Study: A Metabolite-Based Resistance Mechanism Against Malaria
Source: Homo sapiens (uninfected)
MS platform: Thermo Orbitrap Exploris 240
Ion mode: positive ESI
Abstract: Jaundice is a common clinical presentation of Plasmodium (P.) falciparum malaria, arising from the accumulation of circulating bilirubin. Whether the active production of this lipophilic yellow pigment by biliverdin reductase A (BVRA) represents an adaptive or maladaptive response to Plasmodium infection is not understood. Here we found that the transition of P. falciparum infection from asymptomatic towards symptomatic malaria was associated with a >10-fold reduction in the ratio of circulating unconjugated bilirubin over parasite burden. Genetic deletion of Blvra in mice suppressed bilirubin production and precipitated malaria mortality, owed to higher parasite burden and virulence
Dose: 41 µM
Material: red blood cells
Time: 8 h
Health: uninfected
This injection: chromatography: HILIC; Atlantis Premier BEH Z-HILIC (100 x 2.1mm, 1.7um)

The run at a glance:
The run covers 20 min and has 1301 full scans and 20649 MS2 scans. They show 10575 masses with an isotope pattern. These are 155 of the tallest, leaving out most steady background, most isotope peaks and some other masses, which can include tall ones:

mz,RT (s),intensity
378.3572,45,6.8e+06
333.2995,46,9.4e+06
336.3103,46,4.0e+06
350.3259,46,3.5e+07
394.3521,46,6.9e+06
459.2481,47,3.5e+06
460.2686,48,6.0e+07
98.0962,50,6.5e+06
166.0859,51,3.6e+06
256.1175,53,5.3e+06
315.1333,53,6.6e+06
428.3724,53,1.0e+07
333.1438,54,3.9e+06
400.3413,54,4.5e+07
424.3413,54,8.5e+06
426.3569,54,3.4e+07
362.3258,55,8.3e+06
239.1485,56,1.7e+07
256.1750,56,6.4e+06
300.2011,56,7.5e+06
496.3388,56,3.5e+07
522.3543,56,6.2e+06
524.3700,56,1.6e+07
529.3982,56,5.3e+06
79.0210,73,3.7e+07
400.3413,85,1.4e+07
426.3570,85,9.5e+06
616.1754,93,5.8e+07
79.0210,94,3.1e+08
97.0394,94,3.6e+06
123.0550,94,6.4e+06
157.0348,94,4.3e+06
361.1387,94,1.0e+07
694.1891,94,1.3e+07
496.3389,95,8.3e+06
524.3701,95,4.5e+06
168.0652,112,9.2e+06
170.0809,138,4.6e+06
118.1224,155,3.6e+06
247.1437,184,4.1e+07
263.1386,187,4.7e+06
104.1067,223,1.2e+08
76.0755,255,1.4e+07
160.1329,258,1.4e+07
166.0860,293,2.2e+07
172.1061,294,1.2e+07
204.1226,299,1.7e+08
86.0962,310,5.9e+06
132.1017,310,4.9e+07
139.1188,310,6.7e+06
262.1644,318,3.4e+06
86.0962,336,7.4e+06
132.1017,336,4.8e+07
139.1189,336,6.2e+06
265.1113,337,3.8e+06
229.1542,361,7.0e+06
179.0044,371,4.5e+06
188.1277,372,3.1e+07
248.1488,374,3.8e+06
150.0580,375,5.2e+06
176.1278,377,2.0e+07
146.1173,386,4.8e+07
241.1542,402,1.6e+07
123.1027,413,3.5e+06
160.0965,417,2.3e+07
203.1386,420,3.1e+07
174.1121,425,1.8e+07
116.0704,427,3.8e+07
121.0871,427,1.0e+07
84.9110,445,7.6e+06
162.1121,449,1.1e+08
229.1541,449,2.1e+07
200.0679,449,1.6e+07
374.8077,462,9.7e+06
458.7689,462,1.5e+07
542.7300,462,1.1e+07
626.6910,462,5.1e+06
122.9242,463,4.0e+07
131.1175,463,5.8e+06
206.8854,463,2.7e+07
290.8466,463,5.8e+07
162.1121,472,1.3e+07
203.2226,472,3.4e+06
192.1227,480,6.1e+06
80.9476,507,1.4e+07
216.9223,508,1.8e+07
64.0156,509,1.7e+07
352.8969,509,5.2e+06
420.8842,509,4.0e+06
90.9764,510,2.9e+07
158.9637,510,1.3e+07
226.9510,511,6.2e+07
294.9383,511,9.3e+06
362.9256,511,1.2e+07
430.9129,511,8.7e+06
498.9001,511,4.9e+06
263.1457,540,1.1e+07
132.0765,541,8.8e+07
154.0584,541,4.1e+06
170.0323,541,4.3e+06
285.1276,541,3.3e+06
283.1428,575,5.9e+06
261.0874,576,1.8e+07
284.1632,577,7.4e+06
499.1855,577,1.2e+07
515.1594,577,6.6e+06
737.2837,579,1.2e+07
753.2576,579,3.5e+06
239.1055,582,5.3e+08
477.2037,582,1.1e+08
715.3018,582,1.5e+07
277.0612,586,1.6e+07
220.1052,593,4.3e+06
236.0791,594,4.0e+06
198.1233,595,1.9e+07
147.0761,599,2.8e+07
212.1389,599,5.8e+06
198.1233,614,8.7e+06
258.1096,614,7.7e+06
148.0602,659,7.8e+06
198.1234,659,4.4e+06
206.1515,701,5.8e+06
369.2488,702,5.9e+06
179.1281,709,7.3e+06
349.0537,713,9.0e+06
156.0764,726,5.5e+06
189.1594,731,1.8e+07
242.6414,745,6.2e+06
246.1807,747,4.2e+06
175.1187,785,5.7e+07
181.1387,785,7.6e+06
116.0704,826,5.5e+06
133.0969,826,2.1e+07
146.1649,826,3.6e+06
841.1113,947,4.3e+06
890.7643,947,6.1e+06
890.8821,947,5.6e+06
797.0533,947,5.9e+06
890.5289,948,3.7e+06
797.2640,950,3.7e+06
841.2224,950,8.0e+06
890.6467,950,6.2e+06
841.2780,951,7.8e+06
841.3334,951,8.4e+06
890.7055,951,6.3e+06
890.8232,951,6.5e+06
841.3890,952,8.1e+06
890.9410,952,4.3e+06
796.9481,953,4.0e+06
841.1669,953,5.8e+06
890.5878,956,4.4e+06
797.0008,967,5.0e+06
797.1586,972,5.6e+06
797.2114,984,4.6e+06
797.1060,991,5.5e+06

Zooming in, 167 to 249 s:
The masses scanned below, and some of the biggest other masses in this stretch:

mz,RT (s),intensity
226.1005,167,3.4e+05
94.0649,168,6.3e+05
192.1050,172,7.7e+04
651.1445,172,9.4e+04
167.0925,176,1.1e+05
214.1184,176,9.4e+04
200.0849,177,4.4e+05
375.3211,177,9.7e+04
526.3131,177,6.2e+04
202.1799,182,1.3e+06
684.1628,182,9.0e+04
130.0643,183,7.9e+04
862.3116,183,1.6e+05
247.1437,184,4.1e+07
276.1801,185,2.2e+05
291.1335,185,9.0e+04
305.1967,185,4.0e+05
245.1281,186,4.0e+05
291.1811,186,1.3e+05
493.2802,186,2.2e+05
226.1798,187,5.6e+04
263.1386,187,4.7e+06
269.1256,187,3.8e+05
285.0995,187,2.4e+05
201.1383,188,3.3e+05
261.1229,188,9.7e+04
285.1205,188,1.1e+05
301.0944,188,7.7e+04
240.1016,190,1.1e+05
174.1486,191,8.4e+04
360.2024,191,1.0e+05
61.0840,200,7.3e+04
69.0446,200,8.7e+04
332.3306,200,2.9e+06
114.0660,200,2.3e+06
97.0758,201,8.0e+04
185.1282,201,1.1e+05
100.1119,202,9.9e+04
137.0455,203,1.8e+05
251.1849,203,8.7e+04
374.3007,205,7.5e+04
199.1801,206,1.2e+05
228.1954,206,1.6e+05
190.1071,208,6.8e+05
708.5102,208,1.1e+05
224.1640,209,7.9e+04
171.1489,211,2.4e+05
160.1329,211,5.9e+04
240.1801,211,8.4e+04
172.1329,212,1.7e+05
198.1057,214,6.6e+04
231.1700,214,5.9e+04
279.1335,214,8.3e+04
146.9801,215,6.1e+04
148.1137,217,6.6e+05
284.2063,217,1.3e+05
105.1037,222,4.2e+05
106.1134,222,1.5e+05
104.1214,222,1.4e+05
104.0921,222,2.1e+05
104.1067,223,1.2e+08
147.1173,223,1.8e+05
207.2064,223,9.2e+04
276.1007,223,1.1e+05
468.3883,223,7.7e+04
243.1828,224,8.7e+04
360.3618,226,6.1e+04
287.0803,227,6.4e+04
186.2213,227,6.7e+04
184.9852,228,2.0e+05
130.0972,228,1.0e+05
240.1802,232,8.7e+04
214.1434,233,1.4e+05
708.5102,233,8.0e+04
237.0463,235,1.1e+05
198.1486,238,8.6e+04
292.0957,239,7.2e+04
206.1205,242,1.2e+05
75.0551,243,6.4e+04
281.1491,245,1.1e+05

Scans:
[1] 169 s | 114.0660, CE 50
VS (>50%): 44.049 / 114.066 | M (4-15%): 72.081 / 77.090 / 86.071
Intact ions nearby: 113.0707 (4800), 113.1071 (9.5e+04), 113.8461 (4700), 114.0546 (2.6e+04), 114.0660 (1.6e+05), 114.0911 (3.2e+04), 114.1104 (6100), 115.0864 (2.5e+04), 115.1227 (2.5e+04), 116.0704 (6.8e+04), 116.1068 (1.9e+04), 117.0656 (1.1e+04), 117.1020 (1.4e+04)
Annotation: C4H8N3O+; most likely C4H7N3O as [M+H]+. No structure assigned. Confidence 0.92.
Peaks: 44.049: C2H6N+ loss of C2H2N2O | 86.071: C3H8N3+ loss of CO | 114.066: precursor

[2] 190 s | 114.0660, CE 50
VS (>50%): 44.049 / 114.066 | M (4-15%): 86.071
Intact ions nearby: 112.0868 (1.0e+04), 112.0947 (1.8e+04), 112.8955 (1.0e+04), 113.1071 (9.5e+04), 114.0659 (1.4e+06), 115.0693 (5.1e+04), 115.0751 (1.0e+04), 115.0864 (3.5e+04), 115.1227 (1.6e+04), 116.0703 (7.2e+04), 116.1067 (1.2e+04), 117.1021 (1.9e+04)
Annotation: Likely Creatinine, CN1CC(=O)NC1=N or a close isomer (C4H7N3O, [M+H]+). Confidence 0.70.
Peaks: 44.049: C2H6N+ loss of C2H2N2O | 86.071: C3H8N3+ loss of CO | 114.066: precursor
Structure candidates for C4H7N3O [M+H]+, most likely first: Creatinine, CN1CC(=O)NC1=N (0.49) | none of these (0.51)

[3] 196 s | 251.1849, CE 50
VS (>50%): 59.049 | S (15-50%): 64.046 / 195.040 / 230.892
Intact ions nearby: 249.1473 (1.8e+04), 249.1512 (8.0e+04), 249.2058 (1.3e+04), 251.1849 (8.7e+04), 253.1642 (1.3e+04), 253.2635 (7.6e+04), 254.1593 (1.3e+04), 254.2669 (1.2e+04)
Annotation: Tentative composition C12H27O5+. Confidence 0.81.
Peaks: 59.049: C3H7O+
Structure candidates for C12H26O5 [M+H]+, most likely first: Tetrapropylene glycol, CC(O)COC(C)COC(C)COC(C)CO (0.37) | none of these (0.63)

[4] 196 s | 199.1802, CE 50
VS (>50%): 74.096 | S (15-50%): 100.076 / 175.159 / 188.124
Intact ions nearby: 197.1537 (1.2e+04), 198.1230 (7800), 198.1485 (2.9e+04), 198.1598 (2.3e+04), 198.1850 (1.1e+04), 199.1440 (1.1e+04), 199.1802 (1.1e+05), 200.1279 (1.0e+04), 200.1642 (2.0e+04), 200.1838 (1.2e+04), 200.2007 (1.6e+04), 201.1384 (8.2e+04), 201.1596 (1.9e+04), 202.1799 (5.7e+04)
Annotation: C11H23N2O+; most likely C11H22N2O as [M+H]+. No structure assigned. Confidence 0.80. Class: Organic carbonic acids and derivatives.
Peaks: 74.096: C4H12N+ | 100.076: C5H10NO+ loss of C6H13N
Structure candidates for C11H22N2O [M+H]+, most likely first: 3-cyclohexyl-1,1-diethylurea, CCN(CC)C(=O)NC1CCCCC1 (0.37) | none of these (0.63)

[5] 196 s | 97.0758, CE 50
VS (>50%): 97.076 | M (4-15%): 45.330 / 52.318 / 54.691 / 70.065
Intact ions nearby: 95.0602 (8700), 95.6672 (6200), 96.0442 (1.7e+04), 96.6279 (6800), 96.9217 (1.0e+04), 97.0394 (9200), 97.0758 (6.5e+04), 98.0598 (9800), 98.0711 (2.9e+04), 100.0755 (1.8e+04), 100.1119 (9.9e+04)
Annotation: The ion is C5H9N2+. This scan alone may not settle the call.

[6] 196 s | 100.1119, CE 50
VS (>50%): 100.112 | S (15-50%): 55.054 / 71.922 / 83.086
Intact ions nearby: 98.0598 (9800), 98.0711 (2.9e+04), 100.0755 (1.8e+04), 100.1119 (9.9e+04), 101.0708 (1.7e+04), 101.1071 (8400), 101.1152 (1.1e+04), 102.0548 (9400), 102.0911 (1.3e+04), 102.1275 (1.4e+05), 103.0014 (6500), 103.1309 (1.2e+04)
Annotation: The ion is C6H14N+. Confidence 1.00.
Peaks: 55.054: C4H7+ loss of C2H7N | 83.086: C6H11+ loss of NH3 | 100.112: precursor

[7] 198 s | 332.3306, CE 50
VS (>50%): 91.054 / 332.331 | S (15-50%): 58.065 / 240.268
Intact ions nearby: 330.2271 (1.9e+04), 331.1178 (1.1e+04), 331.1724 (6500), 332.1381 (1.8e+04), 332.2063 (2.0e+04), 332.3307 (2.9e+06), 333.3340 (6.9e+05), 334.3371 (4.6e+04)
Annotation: [M]+ of C23H42N: Benzyl-dimethyl-tetradecylammonium, CCCCCCCCCCCCCC[N+](C)(C)Cc1ccccc1, or an isomer much like it. Confidence 0.97. Class: Benzene and substituted derivatives.
Peaks: 58.065: C3H8N+ | 91.054: C7H7+ | 240.268: C16H34N+ loss of C7H8 | 332.331: precursor

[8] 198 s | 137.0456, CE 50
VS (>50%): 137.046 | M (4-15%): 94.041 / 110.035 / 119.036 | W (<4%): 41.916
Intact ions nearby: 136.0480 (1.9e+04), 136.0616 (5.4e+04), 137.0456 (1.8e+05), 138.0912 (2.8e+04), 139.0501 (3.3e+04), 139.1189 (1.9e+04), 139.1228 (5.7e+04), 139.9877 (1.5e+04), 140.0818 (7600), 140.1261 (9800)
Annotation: C5H5N4O+; most likely C5H4N4O as [M+H]+. No structure assigned. Confidence 0.92.
Peaks: 94.041: C4H4N3+ loss of HNCO | 110.035: C4H4N3O+ loss of HCN | 119.036: C5H3N4+ loss of H2O | 137.046: precursor
Structure candidates for C5H4N4O [M+H]+, most likely first: Hypoxanthine, Oc1ncnc2nc[nH]c12 (0.43) | Allopurinol, Oc1ncnc2n[nH]cc12 (0.09) | 3-hydroxyimidazo[4,5-d]pyridazine, On1cnc2cnncc21 (0.08) | none of these (0.40)

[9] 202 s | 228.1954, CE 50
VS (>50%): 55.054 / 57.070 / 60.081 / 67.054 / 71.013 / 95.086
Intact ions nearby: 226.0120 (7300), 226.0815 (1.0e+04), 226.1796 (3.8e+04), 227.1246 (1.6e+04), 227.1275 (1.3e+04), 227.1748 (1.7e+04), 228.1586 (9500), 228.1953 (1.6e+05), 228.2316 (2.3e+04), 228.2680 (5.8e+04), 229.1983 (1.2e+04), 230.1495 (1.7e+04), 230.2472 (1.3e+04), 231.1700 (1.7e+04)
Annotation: The ion is C13H26NO2+. Confidence 0.99.
Peaks: 55.054: C4H7+ | 57.070: C4H9+ | 60.081: C3H10N+ | 67.054: C5H7+ | 71.013: C3H3O2+ | 95.086: C7H11+

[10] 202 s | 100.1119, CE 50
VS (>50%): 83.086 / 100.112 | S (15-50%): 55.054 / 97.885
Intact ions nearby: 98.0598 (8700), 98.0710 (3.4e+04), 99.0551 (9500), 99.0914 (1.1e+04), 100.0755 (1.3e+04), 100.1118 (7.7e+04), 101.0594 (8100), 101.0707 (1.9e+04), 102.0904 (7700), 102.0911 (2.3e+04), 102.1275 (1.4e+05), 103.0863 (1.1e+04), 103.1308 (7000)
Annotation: The ion is C6H14N+. Confidence 1.00.
Peaks: 55.054: C4H7+ loss of C2H7N | 83.086: C6H11+ loss of NH3 | 100.112: precursor

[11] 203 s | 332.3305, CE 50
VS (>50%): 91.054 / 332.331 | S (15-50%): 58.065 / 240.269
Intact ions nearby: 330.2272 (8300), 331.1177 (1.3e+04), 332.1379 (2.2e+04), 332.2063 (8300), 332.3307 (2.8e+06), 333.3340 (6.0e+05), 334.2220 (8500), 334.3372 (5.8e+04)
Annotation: [M]+ of C23H42N: Benzyl-dimethyl-tetradecylammonium, CCCCCCCCCCCCCC[N+](C)(C)Cc1ccccc1, or an isomer much like it. Confidence 0.97. Class: Benzene and substituted derivatives.
Peaks: 58.065: C3H8N+ | 91.054: C7H7+ | 240.269: C16H34N+ loss of C7H8 | 332.331: precursor

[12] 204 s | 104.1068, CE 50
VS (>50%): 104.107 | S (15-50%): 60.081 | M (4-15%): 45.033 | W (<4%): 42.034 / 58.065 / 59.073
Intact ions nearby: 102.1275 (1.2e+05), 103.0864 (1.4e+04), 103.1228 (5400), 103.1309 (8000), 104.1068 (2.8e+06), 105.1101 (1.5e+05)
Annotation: C5H14NO, seen as [M]+; assigned to Choline, C[N+](C)(C)CCO. Confidence 0.95. Class: Organonitrogen compounds.
Peaks: 42.034: C2H4N+ | 45.033: C2H5O+ loss of C3H9N | 58.065: C3H8N+ dimethyliminium | 60.081: C3H10N+ protonated trimethylamine | 104.107: precursor
Structure candidates for C5H14NO [M]+, most likely first: Choline, C[N+](C)(C)CCO (0.95) | none of these (0.05)

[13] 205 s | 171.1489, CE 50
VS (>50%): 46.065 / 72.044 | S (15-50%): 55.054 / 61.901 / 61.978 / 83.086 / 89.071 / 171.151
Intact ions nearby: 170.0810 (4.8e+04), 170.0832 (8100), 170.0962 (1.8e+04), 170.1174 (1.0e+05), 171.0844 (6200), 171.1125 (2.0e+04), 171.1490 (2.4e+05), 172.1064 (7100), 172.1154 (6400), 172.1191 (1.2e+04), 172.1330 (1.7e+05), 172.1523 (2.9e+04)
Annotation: C9H18N2O, seen as [M+H]+; assigned to 3-Cyclohexyl-1,1-dimethylurea, CN(C)C(=O)NC1CCCCC1. Confidence 0.92. Class: Organic carbonic acids and derivatives.
Peaks: 46.065: C2H8N+ | 55.054: C4H7+ | 72.044: C3H6NO+ loss of C6H13N | 83.086: C6H11+ (*C1CCCCC1) | 89.071: C3H9N2O+ loss of C6H10
Structure candidates for C9H18N2O [M+H]+, most likely first: 3-Cyclohexyl-1,1-dimethylurea, CN(C)C(=O)NC1CCCCC1 (0.92) | none of these (0.08)

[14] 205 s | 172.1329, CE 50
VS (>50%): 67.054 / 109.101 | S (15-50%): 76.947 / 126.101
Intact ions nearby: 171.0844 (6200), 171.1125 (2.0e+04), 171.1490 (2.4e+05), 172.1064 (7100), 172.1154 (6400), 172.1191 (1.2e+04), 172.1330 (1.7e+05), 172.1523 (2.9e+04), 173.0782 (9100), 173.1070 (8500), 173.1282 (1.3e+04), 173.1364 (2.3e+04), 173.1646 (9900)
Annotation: The ion is C9H18NO2+. Confidence 1.00. Class: Carboxylic acids and derivatives.
Peaks: 67.054: C5H7+ | 109.101: C8H13+ loss of CH5NO2

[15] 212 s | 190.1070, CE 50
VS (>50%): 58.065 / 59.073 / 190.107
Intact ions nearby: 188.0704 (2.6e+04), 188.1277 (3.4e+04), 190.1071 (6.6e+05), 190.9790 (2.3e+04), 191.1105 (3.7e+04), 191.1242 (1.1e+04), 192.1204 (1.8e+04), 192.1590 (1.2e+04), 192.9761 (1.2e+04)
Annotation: The ion is C8H16NO4+. Confidence 1.00.
Peaks: 58.065: C3H8N+ | 190.107: precursor

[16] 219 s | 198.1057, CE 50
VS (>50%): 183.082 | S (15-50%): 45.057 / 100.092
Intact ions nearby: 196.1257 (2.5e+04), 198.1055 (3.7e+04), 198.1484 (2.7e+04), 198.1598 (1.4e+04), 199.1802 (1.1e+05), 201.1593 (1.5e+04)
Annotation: Tentative composition C9H16N3S+. Confidence 0.51. The spectrum may be mixed.
Peaks: 183.082: C8H13N3S+•

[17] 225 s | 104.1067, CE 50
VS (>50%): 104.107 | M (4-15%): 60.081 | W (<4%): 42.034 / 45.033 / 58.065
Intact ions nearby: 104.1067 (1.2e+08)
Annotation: The ion is C5H14NO+. Confidence 1.00. Class: Organonitrogen compounds.
Peaks: 42.034: C2H4N+ | 45.033: C2H5O+ loss of C3H9N | 58.065: C3H8N+ loss of C2H6O | 60.081: C3H10N+ loss of C2H4O | 104.107: precursor

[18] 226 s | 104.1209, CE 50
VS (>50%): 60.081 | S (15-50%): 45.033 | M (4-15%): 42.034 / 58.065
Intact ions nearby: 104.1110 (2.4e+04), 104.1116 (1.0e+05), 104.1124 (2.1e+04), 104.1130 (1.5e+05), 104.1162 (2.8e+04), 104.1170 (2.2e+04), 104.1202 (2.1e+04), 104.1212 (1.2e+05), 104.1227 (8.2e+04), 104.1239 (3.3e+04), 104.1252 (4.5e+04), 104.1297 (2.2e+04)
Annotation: No formula scored well. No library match. The spectrum may be mixed.

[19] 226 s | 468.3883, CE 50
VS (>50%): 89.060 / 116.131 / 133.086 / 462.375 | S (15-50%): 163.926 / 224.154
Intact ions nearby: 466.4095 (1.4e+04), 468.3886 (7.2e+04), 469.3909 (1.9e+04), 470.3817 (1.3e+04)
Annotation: The ion is C24H54NO7+. This scan alone may not settle the call.

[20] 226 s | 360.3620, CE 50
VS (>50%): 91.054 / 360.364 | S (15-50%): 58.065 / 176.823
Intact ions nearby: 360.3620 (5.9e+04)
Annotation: Likely Cetalkonium, CCCCCCCCCCCCCCCC[N+](C)(C)Cc1ccccc1 or a close isomer (C25H46N, [M]+). Confidence 0.76. Class: Benzene and substituted derivatives.
Peaks: 58.065: C3H8N+ | 91.054: C7H7+ | 360.364: precursor

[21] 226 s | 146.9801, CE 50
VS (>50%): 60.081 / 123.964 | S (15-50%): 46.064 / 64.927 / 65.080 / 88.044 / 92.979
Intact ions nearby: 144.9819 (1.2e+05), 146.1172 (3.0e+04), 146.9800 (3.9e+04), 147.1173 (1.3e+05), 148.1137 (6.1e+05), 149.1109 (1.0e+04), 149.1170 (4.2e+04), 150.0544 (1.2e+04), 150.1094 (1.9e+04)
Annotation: Reads as inorganic or metal-containing ion. This scan alone may not settle the call. Confidence 0.78. The spectrum may be mixed.

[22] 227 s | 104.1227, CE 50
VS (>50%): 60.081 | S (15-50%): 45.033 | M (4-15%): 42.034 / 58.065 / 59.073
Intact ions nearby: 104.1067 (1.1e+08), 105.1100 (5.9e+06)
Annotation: No formula scored well. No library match. The spectrum may be mixed.

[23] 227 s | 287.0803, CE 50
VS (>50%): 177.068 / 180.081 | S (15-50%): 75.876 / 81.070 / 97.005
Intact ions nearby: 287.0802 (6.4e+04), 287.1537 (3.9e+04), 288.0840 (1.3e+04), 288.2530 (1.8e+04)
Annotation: C9H21O6P2+; most likely C9H20O6P2 as [M+H]+. No structure assigned. Confidence 0.73.
Peaks: 81.070: C6H9+ | 97.005: CH6O3P+ | 177.068: C7H14O3P+
Structure candidates for C9H20O6P2 [M+H]+, most likely first: CCC1(COP(C)(=O)OC)COP(C)(=O)OC1 (0.40) | none of these (0.60)

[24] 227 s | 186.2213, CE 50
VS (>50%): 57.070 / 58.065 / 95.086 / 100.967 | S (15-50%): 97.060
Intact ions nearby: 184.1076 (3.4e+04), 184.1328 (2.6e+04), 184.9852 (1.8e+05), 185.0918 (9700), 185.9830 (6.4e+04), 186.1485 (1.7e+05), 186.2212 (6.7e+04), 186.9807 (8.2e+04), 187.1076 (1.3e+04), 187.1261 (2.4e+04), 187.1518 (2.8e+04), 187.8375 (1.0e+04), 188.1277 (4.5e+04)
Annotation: The ion is C12H28N+. The spectrum may be mixed.

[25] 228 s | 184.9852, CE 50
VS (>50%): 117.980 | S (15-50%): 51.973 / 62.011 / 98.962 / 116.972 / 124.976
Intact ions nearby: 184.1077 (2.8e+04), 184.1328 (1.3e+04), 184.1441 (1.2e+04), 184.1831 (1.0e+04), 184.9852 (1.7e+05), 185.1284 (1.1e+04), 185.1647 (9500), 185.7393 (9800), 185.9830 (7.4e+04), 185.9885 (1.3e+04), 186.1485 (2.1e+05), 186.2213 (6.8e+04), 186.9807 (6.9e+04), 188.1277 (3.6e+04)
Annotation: Reads as inorganic or metal-containing ion. Confidence 0.65.

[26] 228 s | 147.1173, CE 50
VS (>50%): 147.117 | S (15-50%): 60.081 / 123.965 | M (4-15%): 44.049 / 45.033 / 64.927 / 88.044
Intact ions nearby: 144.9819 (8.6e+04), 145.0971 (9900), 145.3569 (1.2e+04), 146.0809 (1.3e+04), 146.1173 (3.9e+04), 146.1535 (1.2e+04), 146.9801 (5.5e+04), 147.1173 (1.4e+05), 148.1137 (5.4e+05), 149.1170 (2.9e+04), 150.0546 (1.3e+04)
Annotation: Losses from the precursor: C3H9N to 88.044. No formula scored well. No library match.

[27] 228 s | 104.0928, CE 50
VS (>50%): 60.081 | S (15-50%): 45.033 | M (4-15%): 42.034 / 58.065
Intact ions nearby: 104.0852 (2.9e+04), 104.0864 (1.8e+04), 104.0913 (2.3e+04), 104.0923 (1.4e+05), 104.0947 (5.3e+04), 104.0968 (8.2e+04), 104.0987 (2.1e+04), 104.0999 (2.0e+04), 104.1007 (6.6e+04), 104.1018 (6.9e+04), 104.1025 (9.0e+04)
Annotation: Low-mass fragments fit 60.081 C3H10N+, 58.065 C3H8N+, 45.033 C2H5O+. No formula scored well. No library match. The spectrum may be mixed.

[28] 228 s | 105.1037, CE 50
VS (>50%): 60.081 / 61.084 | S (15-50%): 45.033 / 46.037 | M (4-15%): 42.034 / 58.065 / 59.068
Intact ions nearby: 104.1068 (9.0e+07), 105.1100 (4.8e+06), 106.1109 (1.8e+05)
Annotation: Low-mass fragments fit 60.081 C3H10N+, 58.065 C3H8N+, 45.033 C2H5O+. No formula scored well. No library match. The spectrum may be mixed.

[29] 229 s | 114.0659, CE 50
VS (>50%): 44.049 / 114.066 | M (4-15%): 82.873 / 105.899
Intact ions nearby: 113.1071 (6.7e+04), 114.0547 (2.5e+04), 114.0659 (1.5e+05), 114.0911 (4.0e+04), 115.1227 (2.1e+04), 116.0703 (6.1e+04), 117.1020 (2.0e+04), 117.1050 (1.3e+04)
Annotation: C4H8N3O+; most likely C4H7N3O as [M+H]+. No structure assigned. Confidence 0.83.
Peaks: 44.049: C2H6N+ loss of C2H2N2O | 114.066: precursor
Structure candidates for C4H7N3O [M+H]+, most likely first: Creatinine, CN1CC(=O)NC1=N (0.37) | none of these (0.63)

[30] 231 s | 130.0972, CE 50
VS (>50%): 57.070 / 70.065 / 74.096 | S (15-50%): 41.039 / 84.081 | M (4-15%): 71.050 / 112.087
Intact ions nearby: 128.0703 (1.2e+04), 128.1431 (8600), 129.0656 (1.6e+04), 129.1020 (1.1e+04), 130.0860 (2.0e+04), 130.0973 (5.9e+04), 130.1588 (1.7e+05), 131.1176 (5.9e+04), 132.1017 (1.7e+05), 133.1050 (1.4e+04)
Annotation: C5H12N3O+; most likely C5H11N3O as [M+H]+. No structure assigned. Confidence 0.91.
Peaks: 41.039: C3H5+ loss of C2H7N3O | 57.070: C4H9+ loss of CH3N3O | 70.065: C4H8N+ loss of CH4N2O | 71.050: C4H7O+ loss of CH5N3 | 74.096: C4H12N+ loss of CN2O | 112.087: C5H10N3+ loss of H2O
Structure candidates for C5H11N3O [M+H]+, most likely first: 4-guanidinobutanal, N=C(N)NCCCC=O (0.12) | none of these (0.88)

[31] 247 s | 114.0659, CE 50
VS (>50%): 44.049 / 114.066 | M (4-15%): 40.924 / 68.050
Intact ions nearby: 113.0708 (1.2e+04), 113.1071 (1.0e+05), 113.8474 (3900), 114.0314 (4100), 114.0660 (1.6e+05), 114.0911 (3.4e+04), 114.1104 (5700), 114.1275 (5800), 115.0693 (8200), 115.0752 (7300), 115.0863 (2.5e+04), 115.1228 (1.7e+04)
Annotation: C4H8N3O+; most likely C4H7N3O as [M+H]+. No structure assigned. Confidence 0.81.
Peaks: 44.049: C2H6N+ loss of C2H2N2O | 114.066: precursor
Structure candidates for C4H7N3O [M+H]+, most likely first: Creatinine, CN1CC(=O)NC1=N (0.37) | none of these (0.63)

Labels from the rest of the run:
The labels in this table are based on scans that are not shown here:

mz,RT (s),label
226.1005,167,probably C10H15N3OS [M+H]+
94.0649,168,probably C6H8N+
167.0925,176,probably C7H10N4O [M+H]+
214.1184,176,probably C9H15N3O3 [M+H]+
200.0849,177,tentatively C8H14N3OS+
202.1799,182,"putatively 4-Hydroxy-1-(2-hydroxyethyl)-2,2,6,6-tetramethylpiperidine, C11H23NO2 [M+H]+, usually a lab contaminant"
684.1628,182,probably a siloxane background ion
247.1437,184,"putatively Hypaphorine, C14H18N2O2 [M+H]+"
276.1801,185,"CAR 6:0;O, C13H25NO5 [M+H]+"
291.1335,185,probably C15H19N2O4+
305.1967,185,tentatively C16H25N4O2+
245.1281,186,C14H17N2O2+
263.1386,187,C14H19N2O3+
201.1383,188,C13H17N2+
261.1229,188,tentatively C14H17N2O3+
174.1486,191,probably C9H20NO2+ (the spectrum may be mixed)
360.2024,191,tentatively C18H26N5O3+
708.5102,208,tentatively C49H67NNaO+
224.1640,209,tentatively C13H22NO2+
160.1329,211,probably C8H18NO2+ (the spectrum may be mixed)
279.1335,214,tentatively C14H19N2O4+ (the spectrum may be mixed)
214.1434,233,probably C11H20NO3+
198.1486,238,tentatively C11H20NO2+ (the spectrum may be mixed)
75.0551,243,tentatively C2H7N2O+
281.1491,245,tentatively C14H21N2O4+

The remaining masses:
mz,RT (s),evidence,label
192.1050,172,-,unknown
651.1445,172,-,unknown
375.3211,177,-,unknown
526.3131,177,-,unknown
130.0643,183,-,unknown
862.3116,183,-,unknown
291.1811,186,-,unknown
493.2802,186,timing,probably [2M+H]+ of the molecule that gives 247.1437 (putatively Hypaphorine)
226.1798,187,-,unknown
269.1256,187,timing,probably [M+Na]+ of the molecule that gives 247.1437 (putatively Hypaphorine)
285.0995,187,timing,probably [M+K]+ of the molecule that gives 247.1437 (putatively Hypaphorine)
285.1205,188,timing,probably [M+Na]+ of the molecule that gives 263.1386 (C14H18N2O3)
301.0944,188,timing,probably [M+K]+ of the molecule that gives 263.1386 (C14H18N2O3)
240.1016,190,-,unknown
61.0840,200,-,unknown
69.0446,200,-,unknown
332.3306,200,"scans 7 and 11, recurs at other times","Benzyl-dimethyl-tetradecylammonium or an isomer, C23H42N [M]+, usually a lab contaminant (perhaps background, or a peak's tail)"
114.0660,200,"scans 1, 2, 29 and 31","likely Creatinine or an isomer, C4H7N3O [M+H]+"
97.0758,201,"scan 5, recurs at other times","probably C5H9N2+ (perhaps background, or a peak's tail)"
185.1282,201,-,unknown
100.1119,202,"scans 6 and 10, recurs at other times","C6H14N+ (perhaps background, or a peak's tail)"
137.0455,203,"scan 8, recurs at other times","probably C5H4N4O [M+H]+ (perhaps background, or a peak's tail)"
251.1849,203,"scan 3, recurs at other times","tentatively C12H27O5+ (perhaps background, or a peak's tail)"
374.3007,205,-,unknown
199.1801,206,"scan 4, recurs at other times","probably C11H22N2O [M+H]+ (perhaps background, or a peak's tail)"
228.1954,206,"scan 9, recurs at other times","C13H26NO2+ (perhaps background, or a peak's tail)"
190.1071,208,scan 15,C8H16NO4+
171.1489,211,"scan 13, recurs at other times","3-Cyclohexyl-1,1-dimethylurea, C9H18N2O [M+H]+ (perhaps background, or a peak's tail)"
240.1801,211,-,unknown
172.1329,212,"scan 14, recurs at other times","C9H18NO2+ (perhaps background, or a peak's tail)"
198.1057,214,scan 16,tentatively C9H16N3S+ (the spectrum may be mixed)
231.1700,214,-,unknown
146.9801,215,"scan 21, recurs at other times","probably an inorganic or metal-containing ion (perhaps background, or a peak's tail)"
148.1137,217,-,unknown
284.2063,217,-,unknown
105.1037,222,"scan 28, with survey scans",probably an isotope peak of 104.1067
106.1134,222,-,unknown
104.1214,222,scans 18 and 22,unknown
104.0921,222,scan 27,unknown
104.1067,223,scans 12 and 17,"Choline, C5H14NO [M]+"
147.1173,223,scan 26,unknown
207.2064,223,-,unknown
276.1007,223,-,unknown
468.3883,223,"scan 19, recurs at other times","probably C24H54NO7+ (perhaps background, or a peak's tail)"
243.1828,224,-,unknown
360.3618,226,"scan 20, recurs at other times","likely Cetalkonium or an isomer, C25H46N [M]+, usually a lab contaminant (perhaps background, or a peak's tail)"
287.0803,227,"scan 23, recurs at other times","probably C9H20O6P2 [M+H]+ (perhaps background, or a peak's tail)"
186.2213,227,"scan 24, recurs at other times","probably C12H28N+ (the spectrum may be mixed) (perhaps background, or a peak's tail)"
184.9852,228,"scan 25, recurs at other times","probably an inorganic or metal-containing ion (perhaps background, or a peak's tail)"
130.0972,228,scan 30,probably C5H11N3O [M+H]+
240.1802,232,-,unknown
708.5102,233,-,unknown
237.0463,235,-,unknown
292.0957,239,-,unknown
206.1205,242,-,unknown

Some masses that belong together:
- At 184 s, 4 masses probably come from one molecule, putatively Hypaphorine (C14H18N2O2): 247.1437 [M+H]+, 269.1256 [M+Na]+, 285.0995 [M+K]+ and 493.2802 [2M+H]+.
- At 187 s, 3 masses probably come from one molecule, C14H18N2O3: 263.1386 [M+H]+, 285.1205 [M+Na]+ and 301.0944 [M+K]+.